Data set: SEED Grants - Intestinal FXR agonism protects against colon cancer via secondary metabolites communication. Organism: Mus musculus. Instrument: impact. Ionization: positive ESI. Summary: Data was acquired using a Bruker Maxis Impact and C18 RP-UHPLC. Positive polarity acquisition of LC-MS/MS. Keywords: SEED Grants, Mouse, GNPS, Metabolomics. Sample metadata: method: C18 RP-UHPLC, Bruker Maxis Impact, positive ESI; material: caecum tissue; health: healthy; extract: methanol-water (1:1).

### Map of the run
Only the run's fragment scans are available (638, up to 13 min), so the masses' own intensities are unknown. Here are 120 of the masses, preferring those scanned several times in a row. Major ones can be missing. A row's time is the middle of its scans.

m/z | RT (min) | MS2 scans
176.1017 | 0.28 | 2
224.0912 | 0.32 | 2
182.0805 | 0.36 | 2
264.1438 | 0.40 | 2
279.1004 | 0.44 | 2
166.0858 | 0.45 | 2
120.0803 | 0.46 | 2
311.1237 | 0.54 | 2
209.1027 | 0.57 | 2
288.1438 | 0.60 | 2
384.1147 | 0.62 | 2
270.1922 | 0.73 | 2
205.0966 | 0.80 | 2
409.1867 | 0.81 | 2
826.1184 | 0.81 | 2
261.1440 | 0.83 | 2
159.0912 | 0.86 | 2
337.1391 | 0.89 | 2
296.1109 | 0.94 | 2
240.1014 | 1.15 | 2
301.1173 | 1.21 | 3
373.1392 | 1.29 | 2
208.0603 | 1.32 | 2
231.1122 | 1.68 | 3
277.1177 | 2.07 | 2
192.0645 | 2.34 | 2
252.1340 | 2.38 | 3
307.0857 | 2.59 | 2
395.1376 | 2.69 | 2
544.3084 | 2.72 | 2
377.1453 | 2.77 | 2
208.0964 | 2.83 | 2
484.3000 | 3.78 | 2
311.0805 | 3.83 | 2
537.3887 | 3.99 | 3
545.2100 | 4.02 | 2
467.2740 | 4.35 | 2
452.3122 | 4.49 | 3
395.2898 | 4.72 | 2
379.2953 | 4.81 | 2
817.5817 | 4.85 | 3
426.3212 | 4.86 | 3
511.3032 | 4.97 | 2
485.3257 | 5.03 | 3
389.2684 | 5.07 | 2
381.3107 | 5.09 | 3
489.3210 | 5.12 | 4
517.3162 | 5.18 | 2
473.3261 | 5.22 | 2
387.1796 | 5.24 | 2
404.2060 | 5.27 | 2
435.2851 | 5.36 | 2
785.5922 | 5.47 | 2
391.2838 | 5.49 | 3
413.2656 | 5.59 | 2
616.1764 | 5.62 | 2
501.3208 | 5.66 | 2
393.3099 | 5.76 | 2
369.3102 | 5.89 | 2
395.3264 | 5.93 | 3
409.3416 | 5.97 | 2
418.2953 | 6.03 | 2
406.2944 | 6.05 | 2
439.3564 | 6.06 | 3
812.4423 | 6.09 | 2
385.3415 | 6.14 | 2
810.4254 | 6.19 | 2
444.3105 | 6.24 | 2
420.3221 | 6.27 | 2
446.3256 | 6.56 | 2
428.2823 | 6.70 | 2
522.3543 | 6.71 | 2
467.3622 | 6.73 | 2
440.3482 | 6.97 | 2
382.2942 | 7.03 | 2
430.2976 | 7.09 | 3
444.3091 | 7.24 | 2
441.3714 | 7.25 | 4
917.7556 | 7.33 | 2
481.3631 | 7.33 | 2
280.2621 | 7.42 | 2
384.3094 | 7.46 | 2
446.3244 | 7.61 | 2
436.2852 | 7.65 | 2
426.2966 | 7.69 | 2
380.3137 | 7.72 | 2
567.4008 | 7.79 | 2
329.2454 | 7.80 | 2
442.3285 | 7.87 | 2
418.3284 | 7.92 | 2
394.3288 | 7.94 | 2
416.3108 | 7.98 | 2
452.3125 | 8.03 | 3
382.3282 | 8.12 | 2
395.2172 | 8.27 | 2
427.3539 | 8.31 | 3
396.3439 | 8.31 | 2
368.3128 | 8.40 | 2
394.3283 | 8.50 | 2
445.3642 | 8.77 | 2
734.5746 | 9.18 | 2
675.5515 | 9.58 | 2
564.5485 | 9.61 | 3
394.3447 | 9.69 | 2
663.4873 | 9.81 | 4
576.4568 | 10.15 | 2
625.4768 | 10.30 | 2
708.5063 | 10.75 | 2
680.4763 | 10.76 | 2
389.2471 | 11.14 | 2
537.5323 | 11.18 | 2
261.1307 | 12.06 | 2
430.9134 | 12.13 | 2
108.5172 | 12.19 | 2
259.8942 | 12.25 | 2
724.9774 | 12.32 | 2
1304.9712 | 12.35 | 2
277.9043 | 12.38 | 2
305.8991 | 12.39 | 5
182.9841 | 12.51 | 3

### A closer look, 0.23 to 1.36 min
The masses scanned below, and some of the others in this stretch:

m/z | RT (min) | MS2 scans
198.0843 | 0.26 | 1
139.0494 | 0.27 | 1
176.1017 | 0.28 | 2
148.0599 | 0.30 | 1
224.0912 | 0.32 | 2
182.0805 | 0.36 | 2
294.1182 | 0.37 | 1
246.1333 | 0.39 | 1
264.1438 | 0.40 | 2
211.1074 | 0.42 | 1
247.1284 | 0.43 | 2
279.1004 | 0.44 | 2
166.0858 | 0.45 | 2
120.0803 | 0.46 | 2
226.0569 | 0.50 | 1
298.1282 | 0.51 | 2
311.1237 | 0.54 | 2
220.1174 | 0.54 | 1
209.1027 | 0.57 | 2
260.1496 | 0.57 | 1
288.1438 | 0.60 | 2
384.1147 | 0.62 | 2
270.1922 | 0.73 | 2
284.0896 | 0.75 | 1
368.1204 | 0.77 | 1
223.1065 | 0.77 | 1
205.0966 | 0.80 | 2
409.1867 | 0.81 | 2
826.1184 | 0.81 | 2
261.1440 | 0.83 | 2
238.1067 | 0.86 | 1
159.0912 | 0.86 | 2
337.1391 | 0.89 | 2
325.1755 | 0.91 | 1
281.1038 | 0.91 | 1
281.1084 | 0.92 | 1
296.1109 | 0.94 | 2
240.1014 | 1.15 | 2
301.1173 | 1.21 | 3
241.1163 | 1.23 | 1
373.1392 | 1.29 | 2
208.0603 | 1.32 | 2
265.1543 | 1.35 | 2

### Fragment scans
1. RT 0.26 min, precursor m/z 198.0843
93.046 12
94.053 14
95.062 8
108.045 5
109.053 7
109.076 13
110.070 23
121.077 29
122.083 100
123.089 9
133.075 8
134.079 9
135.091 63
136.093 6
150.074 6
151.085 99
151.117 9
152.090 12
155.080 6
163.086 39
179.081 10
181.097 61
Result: The ion is C6H13N3NaO3+. Another ion of the same compound would help confirm this. Much of the strong signal is not assigned to this ion.

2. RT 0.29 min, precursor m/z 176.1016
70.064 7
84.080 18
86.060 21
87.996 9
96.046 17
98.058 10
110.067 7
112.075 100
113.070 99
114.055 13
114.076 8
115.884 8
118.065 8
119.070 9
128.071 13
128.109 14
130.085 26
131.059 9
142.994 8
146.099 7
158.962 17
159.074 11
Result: Ion formula probably C6H14N3O3+.

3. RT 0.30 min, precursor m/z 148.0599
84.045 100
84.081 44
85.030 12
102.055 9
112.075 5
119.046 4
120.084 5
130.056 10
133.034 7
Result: Best structure, with high confidence: glutamic acid, NC(CCC(=O)O)C(=O)O (C5H9NO4, [M+H]+). Likely class: Carboxylic acids and derivatives.
Candidates for C5H9NO4 [M+H]+, with the chance of each:
  96% glutamic acid, NC(CCC(=O)O)C(=O)O
  4% none of these
Peak assignments:
  m/z 84.045 C4H6NO+ (CH2O2 + H2O lost)
  m/z 102.055 C4H8NO2+ (CH2O2 lost)

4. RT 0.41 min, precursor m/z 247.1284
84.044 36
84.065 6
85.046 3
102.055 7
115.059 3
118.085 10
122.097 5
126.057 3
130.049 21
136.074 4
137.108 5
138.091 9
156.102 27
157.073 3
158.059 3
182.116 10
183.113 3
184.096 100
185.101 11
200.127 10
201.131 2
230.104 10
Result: [M+H]+ of C10H18N2O5; best candidate, uncertain: gamma-glutamylvaline, CC(C)C(NC(=O)CCC(N)C(=O)O)C(=O)O. Likely class: Carboxylic acids and derivatives.
Candidates for C10H18N2O5 [M+H]+, with the chance of each:
  52% gamma-glutamylvaline, CC(C)C(NC(=O)CCC(N)C(=O)O)C(=O)O
  4% 2-amino-5-[[(1S)-1-carboxybutyl]amino]-5-oxopentanoic acid, CCCC(NC(=O)CCC(N)C(=O)O)C(=O)O
  3% H-glu-val-oh, CC(C)C(NC(=O)C(N)CCC(=O)O)C(=O)O
  41% none of these
Peak assignments:
  m/z 84.044 C4H6NO+
  m/z 102.055 C4H8NO2+
  m/z 118.085 C5H12NO2+
  m/z 122.097 C8H12N+
  m/z 130.049 C5H8NO3+
  m/z 136.074 C8H10NO+
  m/z 137.108 C8H13N2+
  m/z 138.091 C8H12NO+
  m/z 156.102 C8H14NO2+ (C2H5NO3 lost)
  m/z 184.096 C9H14NO3+ (CH5NO2 lost)

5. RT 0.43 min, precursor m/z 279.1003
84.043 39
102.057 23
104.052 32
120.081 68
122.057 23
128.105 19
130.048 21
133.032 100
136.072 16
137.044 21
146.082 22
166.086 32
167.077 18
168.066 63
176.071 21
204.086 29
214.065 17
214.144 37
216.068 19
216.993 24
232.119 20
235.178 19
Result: [M+H]+ of C10H18N2O5S; a weak lead is gamma-Glutamylmethionine, CSCCC(NC(=O)CCC(N)C(=O)O)C(=O)O or something close to it.
Candidates for C10H18N2O5S [M+H]+, with the chance of each:
  37% gamma-Glutamylmethionine, CSCCC(NC(=O)CCC(N)C(=O)O)C(=O)O
  63% none of these
Peak assignments:
  m/z 84.043 C4H6NO+
  m/z 104.052 C4H10NS+
  m/z 120.081 C8H10N+
  m/z 128.105 C7H14NO+
  m/z 130.048 C5H8NO3+
  m/z 133.032 C5H9O2S+
  m/z 137.044 C4H9O5+
  m/z 146.082 C6H12NO3+
  m/z 166.086 C9H12NO2+
  m/z 168.066 C8H10NO3+
  m/z 176.071 C7H14NO2S+
  m/z 204.086 C8H14NO5+ (C2H5NS lost)
  m/z 216.068 C9H14NO3S+ (CH5NO2 lost)
  m/z 232.119 C10H18NO5+ (HNS lost)

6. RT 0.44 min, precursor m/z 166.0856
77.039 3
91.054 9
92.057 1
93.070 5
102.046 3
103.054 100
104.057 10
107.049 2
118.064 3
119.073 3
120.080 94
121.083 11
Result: [M+H]+ of C9H11NO2; best candidate, uncertain: Phenylalanine, NC(Cc1ccccc1)C(=O)O.
Candidates for C9H11NO2 [M+H]+, with the chance of each:
  67% Phenylalanine, NC(Cc1ccccc1)C(=O)O
  33% none of these
Peak assignments:
  m/z 91.054 C7H7+ (C2H5NO2 lost)
  m/z 93.070 C7H9+ (C2H3NO2 lost)
  m/z 103.054 C8H7+ (CH5NO2 lost)
  m/z 120.080 C8H10N+ (CH2O2 lost)

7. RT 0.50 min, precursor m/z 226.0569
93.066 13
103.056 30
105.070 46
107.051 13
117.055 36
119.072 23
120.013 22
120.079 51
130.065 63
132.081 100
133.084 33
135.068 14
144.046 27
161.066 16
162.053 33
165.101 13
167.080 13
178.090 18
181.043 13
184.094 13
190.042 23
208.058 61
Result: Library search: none. No formula scored well. By mass alone: 130.065 C9H8N+, 105.070 C8H9+. Often a marker: 130.065 (indole methylene); isomers are possible.

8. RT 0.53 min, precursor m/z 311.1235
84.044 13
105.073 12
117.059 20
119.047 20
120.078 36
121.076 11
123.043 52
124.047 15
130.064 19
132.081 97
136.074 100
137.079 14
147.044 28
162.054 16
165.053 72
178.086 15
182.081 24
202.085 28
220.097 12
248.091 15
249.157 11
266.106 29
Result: [M+H]+ of C14H18N2O6; best candidate, uncertain: Glutamyltyrosine, NC(CCC(=O)NC(Cc1ccc(O)cc1)C(=O)O)C(=O)O. Likely class: Carboxylic acids and derivatives.
Candidates for C14H18N2O6 [M+H]+, with the chance of each:
  55% Glutamyltyrosine, NC(CCC(=O)NC(Cc1ccc(O)cc1)C(=O)O)C(=O)O
  32% NC(=O)CCC(NC(Cc1ccc(O)cc1)C(=O)O)C(=O)O
  4% alpha-Glutamyl-Tyrosine, NC(CCC(=O)O)C(=O)NC(Cc1ccc(O)cc1)C(=O)O
  9% none of these
Peak assignments:
  m/z 84.044 C4H6NO+
  m/z 121.076 C7H9N2+
  m/z 123.043 C7H7O2+
  m/z 130.064 C9H8N+
  m/z 132.081 C9H10N+
  m/z 136.074 C8H10NO+
  m/z 147.044 C9H7O2+
  m/z 162.054 C9H8NO2+
  m/z 165.053 C9H9O3+
  m/z 178.086 C10H12NO2+
  m/z 182.081 C9H12NO3+
  m/z 202.085 C12H12NO2+
  m/z 220.097 C12H14NO3+ (C2H5NO3 lost)
  m/z 248.091 C13H14NO4+ (CH5NO2 lost)

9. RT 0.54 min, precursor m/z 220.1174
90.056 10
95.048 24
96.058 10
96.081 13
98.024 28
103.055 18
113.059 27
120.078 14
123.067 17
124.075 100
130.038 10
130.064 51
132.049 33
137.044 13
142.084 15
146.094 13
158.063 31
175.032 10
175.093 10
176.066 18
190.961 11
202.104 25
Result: C9H18NO5+; most likely C9H17NO5 as [M+H]+. No structure assigned.
Candidates for C9H17NO5 [M+H]+, with the chance of each:
  38% pantothenic acid, CC(C)(CO)C(O)C(=O)NCCC(=O)O
  5% CC(=O)NC1C(C)OC(CO)C(O)C1O
  57% none of these
Peak assignments:
  m/z 90.056 C3H8NO2+
  m/z 95.048 C6H7O+
  m/z 96.081 C6H10N+
  m/z 98.024 C4H4NO2+
  m/z 103.055 C8H7+
  m/z 113.059 C6H9O2+
  m/z 124.075 C7H10NO+
  m/z 130.064 C9H8N+
  m/z 137.044 C4H9O5+ (C5H9N lost)
  m/z 202.104 C9H16NO4+ (H2O lost)

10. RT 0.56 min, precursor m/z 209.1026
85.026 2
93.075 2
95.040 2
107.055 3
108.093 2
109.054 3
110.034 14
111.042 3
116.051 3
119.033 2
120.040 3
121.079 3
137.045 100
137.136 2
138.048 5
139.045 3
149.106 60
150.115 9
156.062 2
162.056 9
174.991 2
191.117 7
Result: C9H13N4O2+; most likely C9H12N4O2 as [M+H]+. No structure assigned. Likely class: Imidazopyrimidines.
Peak assignments:
  m/z 110.034 C4H4N3O+ (C5H9NO lost)
  m/z 137.045 C5H5N4O+ (C4H8O lost)

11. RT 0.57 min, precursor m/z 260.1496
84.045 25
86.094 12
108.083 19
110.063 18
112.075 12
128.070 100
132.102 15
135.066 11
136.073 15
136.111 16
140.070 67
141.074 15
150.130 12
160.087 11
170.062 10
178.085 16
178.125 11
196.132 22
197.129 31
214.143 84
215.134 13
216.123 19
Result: C12H22NO5+; most likely C12H21NO5 as [M+H]+. No structure assigned.
Peak assignments:
  m/z 84.045 C4H6NO+
  m/z 112.075 C6H10NO+
  m/z 128.070 C6H10NO2+
  m/z 132.102 C6H14NO2+
  m/z 135.066 C5H11O4+
  m/z 136.111 C9H14N+
  m/z 140.070 C7H10NO2+
  m/z 178.085 C10H12NO2+
  m/z 196.132 C11H18NO2+ (CH2O2 + H2O lost)
  m/z 214.143 C11H20NO3+ (CH2O2 lost)
  m/z 216.123 C10H18NO4+ (C2H4O lost)

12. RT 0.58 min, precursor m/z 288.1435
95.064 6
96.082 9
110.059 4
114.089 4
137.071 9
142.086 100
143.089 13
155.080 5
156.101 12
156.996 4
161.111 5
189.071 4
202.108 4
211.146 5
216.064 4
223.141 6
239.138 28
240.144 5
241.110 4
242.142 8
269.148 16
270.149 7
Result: Ion formula probably C13H22NO6+. This scan alone may not settle the call.
Peak assignments:
  m/z 142.086 C7H12NO2+
  m/z 156.101 C8H14NO2+

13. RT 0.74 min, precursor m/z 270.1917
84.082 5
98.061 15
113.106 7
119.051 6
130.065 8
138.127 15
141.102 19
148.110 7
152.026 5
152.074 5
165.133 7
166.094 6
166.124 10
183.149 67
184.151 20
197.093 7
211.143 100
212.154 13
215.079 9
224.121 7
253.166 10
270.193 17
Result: [M+H]+ of C12H23N5O2; a weak lead is cyclo(L-Leu-Arg), CC(C)CC1NC(=O)C(CCCNC(=N)N)NC1=O or something close to it. Likely class: Carboxylic acids and derivatives.
Candidates for C12H23N5O2 [M+H]+, with the chance of each:
  43% cyclo(L-Leu-Arg), CC(C)CC1NC(=O)C(CCCNC(=N)N)NC1=O
  6% CCC(C)C1NC(=O)C(CCCNC(=N)N)NC1=O (in silico)
  51% none of these
Peak assignments:
  m/z 98.061 C5H8NO+
  m/z 113.106 C6H13N2+
  m/z 130.065 C9H8N+
  m/z 138.127 C9H16N+
  m/z 141.102 C7H13N2O+
  m/z 148.110 C10H14N+
  m/z 165.133 C5H17N4O2+
  m/z 183.149 C10H19N2O+ (C2H5N3O lost)
  m/z 211.143 C11H19N2O2+ (CH5N3 lost)
  m/z 253.166 C12H21N4O2+ (NH3 lost)
  m/z 270.193 C12H24N5O2+ (precursor)

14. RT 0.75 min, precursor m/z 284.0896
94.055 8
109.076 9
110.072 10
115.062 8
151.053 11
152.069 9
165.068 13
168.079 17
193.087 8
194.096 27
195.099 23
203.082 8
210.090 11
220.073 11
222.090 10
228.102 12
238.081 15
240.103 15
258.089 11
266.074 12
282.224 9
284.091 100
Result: Ion formula probably C16H14NO4+.

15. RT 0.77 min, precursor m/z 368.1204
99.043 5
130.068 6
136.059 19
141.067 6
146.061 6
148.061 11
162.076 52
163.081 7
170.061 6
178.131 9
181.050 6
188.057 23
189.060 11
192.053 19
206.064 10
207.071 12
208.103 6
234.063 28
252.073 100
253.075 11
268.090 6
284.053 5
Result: C14H18N5O7+; most likely C14H17N5O7 as [M+H]+. No structure assigned. Likely class: Purine nucleosides.
Candidates for C14H17N5O7 [M+H]+, with the chance of each:
  23% O=C(O)CC(Nc1ncnc2c1ncn2C1CC(O)C(CO)O1)C(=O)O (in silico)
  77% none of these
Peak assignments:
  m/z 99.043 C5H7O2+
  m/z 136.059 C4H10NO4+
  m/z 148.061 C6H6N5+
  m/z 188.057 C8H6N5O+
  m/z 206.064 C7H12NO6+
  m/z 207.071 C5H11N4O5+
  m/z 268.090 C11H14N3O5+

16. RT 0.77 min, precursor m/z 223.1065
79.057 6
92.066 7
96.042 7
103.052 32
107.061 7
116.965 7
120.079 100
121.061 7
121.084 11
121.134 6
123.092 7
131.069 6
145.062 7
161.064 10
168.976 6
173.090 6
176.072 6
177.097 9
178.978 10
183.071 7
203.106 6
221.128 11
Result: C11H15N2O3+; most likely C11H14N2O3 as [M+H]+. No structure assigned. Likely class: Carboxylic acids and derivatives.
Peak assignments:
  m/z 103.052 C8H7+
  m/z 120.079 C8H10N+
  m/z 121.061 C3H9N2O3+
  m/z 123.092 C7H11N2+
  m/z 131.069 C6H11O3+ (C5H4N2 lost)
  m/z 173.090 C7H13N2O3+ (C4H2 lost)

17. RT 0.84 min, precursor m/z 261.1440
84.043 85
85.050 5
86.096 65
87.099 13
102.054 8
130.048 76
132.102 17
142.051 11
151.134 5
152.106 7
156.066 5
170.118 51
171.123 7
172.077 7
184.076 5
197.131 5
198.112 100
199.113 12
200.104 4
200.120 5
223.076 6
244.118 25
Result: [M+H]+ of C11H20N2O5; probably gamma-Glutamylleucine, CC(C)CC(NC(=O)CCC(N)C(=O)O)C(=O)O or a near isomer. Likely class: Carboxylic acids and derivatives.
Candidates for C11H20N2O5 [M+H]+, with the chance of each:
  46% gamma-Glutamylleucine, CC(C)CC(NC(=O)CCC(N)C(=O)O)C(=O)O
  5% gamma-Glu-Ile, CCC(C)C(NC(=O)CCC(N)C(=O)O)C(=O)O
  4% CC(C)CC(NC(CCC(N)=O)C(=O)O)C(=O)O
  3% Glu-Leu, CC(C)CC(NC(=O)C(N)CCC(=O)O)C(=O)O
  42% none of these
Peak assignments:
  m/z 84.043 C4H6NO+
  m/z 86.096 C5H12N+
  m/z 102.054 C4H8NO2+
  m/z 130.048 C5H8NO3+
  m/z 132.102 C6H14NO2+
  m/z 152.106 C9H14NO+
  m/z 156.066 C7H10NO3+
  m/z 170.118 C9H16NO2+ (C2H5NO3 lost)
  m/z 198.112 C10H16NO3+ (CH5NO2 lost)
  m/z 244.118 C11H18NO5+ (NH3 lost)

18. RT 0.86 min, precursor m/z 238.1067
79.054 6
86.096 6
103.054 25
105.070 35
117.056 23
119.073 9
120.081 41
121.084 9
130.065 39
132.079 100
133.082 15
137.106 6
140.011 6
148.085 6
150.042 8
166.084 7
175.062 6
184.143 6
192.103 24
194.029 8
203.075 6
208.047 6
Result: C12H16NO4+; most likely C12H15NO4 as [M+H]+. No structure assigned. Likely class: Carboxylic acids and derivatives.
Candidates for C12H15NO4 [M+H]+, with the chance of each:
  13% 2-[(2-methoxyacetyl)amino]-3-phenylpropanoic acid, COCC(=O)NC(Cc1ccccc1)C(=O)O
  6% N-lactoyl-phenylalanine, CC(O)C(=O)NC(Cc1ccccc1)C(=O)O
  81% none of these
Peak assignments:
  m/z 79.054 C6H7+
  m/z 86.096 C5H12N+
  m/z 103.054 C8H7+
  m/z 105.070 C8H9+
  m/z 120.081 C8H10N+
  m/z 130.065 C9H8N+
  m/z 132.079 C9H10N+
  m/z 166.084 C9H12NO2+ (C3H4O2 lost)
  m/z 192.103 C11H14NO2+ (CH2O2 lost)

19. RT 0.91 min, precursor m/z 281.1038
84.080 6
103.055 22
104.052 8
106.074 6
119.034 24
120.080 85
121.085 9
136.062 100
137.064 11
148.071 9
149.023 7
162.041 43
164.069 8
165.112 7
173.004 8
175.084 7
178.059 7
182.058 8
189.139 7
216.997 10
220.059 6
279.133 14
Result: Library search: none. No formula scored well. By mass alone: 120.080 C8H10N+, 103.055 C8H7+, 84.080 C5H10N+. Often a marker: 120.080 (phenylalanine immonium); isomers are possible.

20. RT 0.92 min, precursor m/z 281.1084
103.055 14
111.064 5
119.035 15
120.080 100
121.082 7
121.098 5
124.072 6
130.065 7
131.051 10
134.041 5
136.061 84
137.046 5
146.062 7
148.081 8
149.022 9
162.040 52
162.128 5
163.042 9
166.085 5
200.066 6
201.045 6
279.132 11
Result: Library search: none. No formula scored well. By mass alone: 130.065 C9H8N+, 120.080 C8H10N+. Often a marker: 120.080 (phenylalanine immonium); isomers are possible.

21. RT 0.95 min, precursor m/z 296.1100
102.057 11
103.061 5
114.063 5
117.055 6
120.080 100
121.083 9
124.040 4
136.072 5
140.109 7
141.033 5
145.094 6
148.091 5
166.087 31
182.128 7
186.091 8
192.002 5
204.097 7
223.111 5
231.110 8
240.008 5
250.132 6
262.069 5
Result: Ion formula probably C14H18NO6+. This scan alone may not settle the call.
Peak assignments:
  m/z 117.055 C5H9O3+
  m/z 120.080 C8H10N+
  m/z 124.040 C6H6NO2+
  m/z 166.087 C9H12NO2+
  m/z 186.091 C12H12NO+
  m/z 262.069 C13H12NO5+

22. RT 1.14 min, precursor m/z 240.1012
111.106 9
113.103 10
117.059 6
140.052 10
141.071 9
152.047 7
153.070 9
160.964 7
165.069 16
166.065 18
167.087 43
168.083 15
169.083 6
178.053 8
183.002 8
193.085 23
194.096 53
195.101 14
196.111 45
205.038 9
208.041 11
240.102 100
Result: Ion formula probably C15H14NO2+.

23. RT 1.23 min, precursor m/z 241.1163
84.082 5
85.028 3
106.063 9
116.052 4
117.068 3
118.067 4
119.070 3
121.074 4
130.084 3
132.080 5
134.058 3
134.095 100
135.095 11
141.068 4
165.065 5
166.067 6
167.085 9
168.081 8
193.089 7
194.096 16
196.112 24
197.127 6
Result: Ion formula probably C11H17N2O4+. This scan alone may not settle the call.
Peak assignments:
  m/z 106.063 C7H8N+
  m/z 132.080 C9H10N+
  m/z 134.095 C9H12N+
  m/z 165.065 C8H9N2O2+ (C3H8O2 lost)
  m/z 197.127 C10H17N2O2+ (CO2 lost)

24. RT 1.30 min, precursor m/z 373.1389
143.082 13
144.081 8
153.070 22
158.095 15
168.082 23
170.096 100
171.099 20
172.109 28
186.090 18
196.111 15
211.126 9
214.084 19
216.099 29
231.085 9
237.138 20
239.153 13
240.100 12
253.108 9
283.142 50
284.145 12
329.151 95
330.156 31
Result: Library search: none. Ranked ion formulas (unconfirmed): C19H21N2O6+, score 0.52. Top candidate: [M+H]+ of C19H20N2O6. Under C19H21N2O6+: fragment formulas: 329.151 C18H21N2O4+, 283.142 C17H19N2O2+, 240.100 C15H14NO2+, 239.153 C16H19N2+, 237.138 C16H17N2+, 231.085 C10H15O6+, 216.099 C13H14NO2+, 214.084 C13H12NO2+, 196.111 C14H14N+, 186.090 C12H12NO+, 170.096 C12H12N+, 158.095 C11H12N+, 153.070 C12H9+, 144.081 C10H10N+, 143.082 C6H11N2O2+. Precursor loses CO2 to 329.151.

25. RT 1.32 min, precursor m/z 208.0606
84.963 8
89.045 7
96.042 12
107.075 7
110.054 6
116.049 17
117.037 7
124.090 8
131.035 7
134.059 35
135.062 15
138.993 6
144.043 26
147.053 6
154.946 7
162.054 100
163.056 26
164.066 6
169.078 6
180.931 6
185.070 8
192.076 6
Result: Ion formula probably C10H10NO4+. Another ion of the same compound would help confirm this.
Peak assignments:
  m/z 116.049 C8H6N+ (C2H4O4 lost)
  m/z 134.059 C8H8NO+ (C2H2O3 lost)
  m/z 144.043 C9H6NO+ (CH2O2 + H2O lost)
  m/z 162.054 C9H8NO2+ (CH2O2 lost)

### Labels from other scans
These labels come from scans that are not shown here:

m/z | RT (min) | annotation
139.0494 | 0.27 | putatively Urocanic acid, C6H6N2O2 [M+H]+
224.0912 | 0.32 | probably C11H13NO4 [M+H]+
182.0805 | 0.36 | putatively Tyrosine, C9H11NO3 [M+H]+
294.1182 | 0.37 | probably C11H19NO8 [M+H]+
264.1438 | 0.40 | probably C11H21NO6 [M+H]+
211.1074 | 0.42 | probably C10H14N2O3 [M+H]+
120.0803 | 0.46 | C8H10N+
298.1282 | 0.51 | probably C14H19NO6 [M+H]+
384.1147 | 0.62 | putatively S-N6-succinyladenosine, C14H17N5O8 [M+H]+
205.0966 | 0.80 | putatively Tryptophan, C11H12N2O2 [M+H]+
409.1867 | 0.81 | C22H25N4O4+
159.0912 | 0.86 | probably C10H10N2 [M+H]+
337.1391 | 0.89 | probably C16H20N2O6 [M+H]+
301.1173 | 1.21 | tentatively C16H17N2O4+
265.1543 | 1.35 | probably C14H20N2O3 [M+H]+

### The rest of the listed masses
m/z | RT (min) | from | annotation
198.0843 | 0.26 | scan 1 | probably C6H13N3NaO3+ (the spectrum may be mixed)
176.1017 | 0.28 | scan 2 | tentatively C6H14N3O3+
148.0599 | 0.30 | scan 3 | glutamic acid, C5H9NO4 [M+H]+
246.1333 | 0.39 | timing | probably [M+H-H2O]+ of the molecule that gives 264.1438 (C11H21NO6)
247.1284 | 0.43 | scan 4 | tentatively gamma-glutamylvaline, C10H18N2O5 [M+H]+
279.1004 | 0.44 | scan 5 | tentatively gamma-Glutamylmethionine or an isomer, C10H18N2O5S [M+H]+
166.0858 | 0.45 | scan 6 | tentatively Phenylalanine, C9H11NO2 [M+H]+
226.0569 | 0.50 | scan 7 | not assigned
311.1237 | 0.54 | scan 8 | tentatively Glutamyltyrosine, C14H18N2O6 [M+H]+
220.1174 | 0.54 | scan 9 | probably C9H17NO5 [M+H]+
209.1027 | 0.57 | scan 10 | probably C9H12N4O2 [M+H]+
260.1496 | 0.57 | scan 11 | probably C12H21NO5 [M+H]+
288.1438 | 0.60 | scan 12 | tentatively C13H22NO6+
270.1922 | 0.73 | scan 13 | tentatively cyclo(L-Leu-Arg) or an isomer, C12H23N5O2 [M+H]+
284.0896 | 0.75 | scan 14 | tentatively C16H14NO4+
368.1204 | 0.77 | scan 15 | probably C14H17N5O7 [M+H]+
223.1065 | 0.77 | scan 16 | probably C11H14N2O3 [M+H]+
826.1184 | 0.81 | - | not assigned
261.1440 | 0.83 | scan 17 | likely gamma-Glutamylleucine or an isomer, C11H20N2O5 [M+H]+
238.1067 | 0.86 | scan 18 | probably C12H15NO4 [M+H]+
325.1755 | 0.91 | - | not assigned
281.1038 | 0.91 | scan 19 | not assigned
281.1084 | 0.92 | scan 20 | not assigned
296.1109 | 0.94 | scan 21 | tentatively C14H18NO6+
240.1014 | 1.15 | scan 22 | tentatively C15H14NO2+
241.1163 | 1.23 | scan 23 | tentatively C11H17N2O4+
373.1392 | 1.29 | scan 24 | not assigned
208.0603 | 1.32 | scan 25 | tentatively C10H10NO4+

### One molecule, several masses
- At 0.40 min, 2 masses probably come from one molecule, C11H21NO6: 264.1438 [M+H]+ and 246.1333 [M+H-H2O]+.